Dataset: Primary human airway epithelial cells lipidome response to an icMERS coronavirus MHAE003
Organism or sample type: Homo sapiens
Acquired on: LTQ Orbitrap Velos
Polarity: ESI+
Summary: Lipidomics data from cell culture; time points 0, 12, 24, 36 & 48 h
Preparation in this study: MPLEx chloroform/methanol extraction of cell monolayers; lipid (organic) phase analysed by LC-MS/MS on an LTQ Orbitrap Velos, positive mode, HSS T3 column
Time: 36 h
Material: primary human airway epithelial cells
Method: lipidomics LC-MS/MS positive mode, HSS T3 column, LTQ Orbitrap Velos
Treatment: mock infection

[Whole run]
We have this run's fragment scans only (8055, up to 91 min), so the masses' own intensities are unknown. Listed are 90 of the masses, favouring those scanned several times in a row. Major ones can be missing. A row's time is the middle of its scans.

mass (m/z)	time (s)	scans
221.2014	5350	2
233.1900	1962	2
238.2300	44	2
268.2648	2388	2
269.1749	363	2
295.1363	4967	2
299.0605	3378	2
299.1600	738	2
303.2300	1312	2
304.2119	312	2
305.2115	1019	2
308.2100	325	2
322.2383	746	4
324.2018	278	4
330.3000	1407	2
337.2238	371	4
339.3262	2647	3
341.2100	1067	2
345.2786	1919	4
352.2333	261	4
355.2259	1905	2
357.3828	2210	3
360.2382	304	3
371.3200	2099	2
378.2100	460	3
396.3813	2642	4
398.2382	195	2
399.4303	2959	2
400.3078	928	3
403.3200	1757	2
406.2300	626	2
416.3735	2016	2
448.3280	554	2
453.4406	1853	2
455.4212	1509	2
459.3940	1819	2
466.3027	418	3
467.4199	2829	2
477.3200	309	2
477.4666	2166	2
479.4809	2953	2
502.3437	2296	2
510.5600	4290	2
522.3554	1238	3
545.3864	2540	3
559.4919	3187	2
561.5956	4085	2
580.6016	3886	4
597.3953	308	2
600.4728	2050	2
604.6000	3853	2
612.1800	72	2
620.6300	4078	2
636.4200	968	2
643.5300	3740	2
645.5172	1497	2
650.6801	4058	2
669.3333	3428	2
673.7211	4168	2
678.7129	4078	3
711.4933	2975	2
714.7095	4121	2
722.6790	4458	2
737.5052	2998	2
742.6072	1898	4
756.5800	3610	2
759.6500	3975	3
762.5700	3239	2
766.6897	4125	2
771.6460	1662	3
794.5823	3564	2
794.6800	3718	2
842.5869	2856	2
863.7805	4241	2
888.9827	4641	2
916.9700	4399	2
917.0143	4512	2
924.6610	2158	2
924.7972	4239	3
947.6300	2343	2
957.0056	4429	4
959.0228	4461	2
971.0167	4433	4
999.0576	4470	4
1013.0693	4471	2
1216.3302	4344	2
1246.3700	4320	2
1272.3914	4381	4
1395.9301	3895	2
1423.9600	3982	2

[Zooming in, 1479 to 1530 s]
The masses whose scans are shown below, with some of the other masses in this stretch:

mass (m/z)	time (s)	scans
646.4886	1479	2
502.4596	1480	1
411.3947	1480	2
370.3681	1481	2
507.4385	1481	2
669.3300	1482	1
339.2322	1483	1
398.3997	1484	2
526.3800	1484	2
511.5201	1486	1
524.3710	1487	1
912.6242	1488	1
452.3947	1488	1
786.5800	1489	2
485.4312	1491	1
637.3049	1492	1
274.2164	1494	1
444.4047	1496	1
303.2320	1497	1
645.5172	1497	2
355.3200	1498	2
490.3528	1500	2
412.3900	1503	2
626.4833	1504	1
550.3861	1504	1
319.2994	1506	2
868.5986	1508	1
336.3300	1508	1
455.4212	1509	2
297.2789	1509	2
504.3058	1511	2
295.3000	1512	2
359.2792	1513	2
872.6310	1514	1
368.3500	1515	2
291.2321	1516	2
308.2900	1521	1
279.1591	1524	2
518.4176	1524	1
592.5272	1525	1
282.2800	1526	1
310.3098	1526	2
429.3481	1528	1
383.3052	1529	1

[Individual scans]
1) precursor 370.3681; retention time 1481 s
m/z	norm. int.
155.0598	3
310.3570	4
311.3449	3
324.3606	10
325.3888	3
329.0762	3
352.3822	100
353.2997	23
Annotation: Tentative composition C23H48NO2+. Much of the strong signal is not assigned to this ion.

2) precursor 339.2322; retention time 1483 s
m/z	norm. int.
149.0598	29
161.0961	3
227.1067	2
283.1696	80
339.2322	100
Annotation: C23H31O2+; most likely C23H30O2 as [M+H]+. No structure assigned. Likely class: Benzene and substituted derivatives.
Ranked candidates for C23H30O2 [M+H]+:
  CCOc1ccc(C(=O)c2cc(C(C)(C)C)cc(C(C)(C)C)c2)cc1 (in silico) 0.12
  other 0.88

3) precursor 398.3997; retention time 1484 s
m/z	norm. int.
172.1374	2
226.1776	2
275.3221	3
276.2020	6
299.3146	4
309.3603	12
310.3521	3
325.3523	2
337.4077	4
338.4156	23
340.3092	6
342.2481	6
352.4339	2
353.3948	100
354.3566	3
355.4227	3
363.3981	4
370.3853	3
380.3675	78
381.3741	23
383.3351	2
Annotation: Tentative composition C25H52NO2+. Much of the strong signal is not assigned to this ion.

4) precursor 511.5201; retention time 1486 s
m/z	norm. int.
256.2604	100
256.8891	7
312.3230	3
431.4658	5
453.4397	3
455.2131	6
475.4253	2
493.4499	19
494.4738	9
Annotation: Tentative composition C32H67N2O2+. This scan alone may not settle the call. Much of the strong signal is not assigned to this ion.

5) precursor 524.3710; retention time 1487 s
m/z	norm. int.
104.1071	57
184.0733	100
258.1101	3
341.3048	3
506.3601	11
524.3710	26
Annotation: lysophosphatidylcholine; LPC 18:0; C26H54NO7P; [M+H]+. The spectrum gives chain length, not branching or attachment site.

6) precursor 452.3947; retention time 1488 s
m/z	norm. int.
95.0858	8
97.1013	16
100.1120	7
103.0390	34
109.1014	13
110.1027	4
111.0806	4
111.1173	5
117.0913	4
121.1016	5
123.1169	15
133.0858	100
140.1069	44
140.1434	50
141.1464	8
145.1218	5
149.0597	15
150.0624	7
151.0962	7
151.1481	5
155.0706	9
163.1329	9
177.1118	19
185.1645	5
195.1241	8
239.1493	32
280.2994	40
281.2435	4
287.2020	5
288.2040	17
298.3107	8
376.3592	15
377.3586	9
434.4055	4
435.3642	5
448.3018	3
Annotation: Ion formula C24H54NO6+; adduct and structure open. Likely class: Organooxygen compounds. This scan alone may not settle the call.

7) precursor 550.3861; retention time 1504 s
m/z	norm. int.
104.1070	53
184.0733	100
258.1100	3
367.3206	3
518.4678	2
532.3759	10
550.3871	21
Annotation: [M+H]+ of LPC 20:1, C28H56NO7P (rule-based lipid annotation).

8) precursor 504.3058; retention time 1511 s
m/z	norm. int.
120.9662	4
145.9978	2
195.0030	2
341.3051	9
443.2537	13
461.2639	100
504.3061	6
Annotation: C23H48NO7P, seen as [M+Na]+: LPE 18:0.

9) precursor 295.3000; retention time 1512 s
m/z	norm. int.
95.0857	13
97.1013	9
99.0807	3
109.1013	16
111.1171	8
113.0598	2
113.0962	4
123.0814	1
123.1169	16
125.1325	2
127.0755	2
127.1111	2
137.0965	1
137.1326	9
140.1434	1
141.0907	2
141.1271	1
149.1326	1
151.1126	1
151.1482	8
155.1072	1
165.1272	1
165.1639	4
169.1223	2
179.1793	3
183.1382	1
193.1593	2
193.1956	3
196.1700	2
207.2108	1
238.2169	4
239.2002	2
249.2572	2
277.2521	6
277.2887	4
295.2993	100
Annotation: Tentative composition C20H39O+.

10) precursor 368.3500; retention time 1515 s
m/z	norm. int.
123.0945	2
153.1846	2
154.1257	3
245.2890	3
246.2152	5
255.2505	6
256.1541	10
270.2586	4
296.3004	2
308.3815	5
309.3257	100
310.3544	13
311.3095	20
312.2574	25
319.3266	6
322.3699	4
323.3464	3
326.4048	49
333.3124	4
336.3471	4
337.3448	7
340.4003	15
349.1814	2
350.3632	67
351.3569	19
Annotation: Tentative composition C23H46NO2+. This scan alone may not settle the call. Much of the strong signal is not assigned to this ion.

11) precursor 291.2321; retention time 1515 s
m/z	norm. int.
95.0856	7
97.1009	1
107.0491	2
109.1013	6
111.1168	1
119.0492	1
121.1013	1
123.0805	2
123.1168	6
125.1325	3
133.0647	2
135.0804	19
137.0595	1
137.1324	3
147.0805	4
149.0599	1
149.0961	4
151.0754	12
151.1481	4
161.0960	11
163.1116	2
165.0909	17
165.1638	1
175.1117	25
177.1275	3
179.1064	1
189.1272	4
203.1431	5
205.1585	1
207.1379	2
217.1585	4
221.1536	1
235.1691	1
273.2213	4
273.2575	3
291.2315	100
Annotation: Ion formula C19H31O2+; adduct and structure open.

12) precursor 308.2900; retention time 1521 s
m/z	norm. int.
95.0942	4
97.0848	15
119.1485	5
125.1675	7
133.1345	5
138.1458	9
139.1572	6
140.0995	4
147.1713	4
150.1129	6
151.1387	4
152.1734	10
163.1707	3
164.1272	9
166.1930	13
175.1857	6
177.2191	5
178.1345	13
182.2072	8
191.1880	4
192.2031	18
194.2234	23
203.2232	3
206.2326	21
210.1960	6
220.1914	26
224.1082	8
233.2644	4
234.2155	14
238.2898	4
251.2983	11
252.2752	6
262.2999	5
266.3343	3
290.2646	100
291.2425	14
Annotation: Fragments with one fitting formula: 164.1272 C7H18NO3+, 150.1129 C6H16NO3+.

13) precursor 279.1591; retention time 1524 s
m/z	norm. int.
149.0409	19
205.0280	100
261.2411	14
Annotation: Ion formula C16H23O4+; adduct and structure open. This scan alone may not settle the call. Much of the strong signal is not assigned to this ion.

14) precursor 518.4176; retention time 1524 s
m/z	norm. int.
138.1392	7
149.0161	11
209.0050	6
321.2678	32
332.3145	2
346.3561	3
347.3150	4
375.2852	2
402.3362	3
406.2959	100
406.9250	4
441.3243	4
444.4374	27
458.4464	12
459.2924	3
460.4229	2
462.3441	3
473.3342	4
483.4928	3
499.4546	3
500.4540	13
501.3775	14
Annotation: Candidate ion formulas, none certain: C32H56NO4+ 0.27.

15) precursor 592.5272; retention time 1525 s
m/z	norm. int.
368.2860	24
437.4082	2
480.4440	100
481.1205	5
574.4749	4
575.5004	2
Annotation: Reads as inorganic or metal-containing ion. This scan alone may not settle the call.

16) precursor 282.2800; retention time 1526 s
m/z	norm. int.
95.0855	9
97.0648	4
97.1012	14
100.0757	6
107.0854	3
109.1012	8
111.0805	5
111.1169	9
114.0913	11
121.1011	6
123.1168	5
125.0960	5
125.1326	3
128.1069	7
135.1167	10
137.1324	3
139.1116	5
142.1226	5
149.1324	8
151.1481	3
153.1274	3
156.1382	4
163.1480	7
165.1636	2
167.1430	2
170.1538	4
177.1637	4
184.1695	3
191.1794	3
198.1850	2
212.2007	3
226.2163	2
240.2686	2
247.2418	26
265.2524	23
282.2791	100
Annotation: FA 18:1 amide, C18H35NO, [M+H]+ (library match). The chain is known only by its carbons and double bonds.

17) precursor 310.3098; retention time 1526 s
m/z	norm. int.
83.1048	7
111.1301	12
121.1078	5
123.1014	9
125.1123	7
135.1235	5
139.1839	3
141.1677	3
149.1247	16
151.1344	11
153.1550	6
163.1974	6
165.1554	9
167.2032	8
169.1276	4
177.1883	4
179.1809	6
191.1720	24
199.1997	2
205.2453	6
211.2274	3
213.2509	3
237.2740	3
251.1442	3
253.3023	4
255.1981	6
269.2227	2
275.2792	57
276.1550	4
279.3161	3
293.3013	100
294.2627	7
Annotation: Tentative composition C20H40NO+. Much of the strong signal is not assigned to this ion.

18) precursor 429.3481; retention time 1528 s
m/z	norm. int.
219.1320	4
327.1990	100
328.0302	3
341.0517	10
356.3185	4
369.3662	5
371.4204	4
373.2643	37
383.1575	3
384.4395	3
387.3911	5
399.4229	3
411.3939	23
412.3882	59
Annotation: Tentative composition C27H45N2O2+. This scan alone may not settle the call. Much of the strong signal is not assigned to this ion.

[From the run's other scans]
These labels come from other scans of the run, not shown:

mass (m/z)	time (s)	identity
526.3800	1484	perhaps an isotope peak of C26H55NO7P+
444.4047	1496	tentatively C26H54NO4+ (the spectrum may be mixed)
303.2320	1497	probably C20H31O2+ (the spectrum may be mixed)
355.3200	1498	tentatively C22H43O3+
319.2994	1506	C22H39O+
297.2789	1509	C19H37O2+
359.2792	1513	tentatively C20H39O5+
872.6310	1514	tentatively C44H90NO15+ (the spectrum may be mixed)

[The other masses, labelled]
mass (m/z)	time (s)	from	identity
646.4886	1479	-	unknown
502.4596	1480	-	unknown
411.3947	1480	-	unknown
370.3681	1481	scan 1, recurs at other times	tentatively C23H48NO2+ (the spectrum may be mixed) (perhaps background, or a peak's tail)
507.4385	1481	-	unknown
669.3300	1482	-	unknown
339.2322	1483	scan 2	probably C23H30O2 [M+H]+
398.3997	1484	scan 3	tentatively C25H52NO2+ (the spectrum may be mixed)
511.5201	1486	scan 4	tentatively C32H67N2O2+ (the spectrum may be mixed)
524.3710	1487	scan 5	LPC 18:0, C26H54NO7P [M+H]+
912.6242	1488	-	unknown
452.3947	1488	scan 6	probably C24H54NO6+
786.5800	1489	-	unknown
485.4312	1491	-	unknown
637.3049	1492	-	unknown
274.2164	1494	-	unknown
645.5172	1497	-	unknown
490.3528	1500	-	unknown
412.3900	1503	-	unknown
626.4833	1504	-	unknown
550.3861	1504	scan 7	LPC 20:1, C28H56NO7P [M+H]+
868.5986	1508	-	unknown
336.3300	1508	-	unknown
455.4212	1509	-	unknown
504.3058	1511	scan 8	putatively LPE 18:0, C23H48NO7P [M+Na]+
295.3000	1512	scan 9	tentatively C20H39O+
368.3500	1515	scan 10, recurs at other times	tentatively C23H46NO2+ (the spectrum may be mixed) (perhaps background, or a peak's tail)
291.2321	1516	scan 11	C19H31O2+
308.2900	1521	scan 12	unknown
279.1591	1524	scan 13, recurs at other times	probably C16H23O4+ (the spectrum may be mixed) (perhaps background, or a peak's tail)
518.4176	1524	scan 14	unknown
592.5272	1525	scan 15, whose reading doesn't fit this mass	unknown
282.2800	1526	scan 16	putatively FA 18:1 amide, C18H35NO [M+H]+, usually a lab contaminant
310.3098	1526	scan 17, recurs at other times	tentatively C20H40NO+ (the spectrum may be mixed) (perhaps background, or a peak's tail)
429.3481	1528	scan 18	tentatively C27H45N2O2+ (the spectrum may be mixed)
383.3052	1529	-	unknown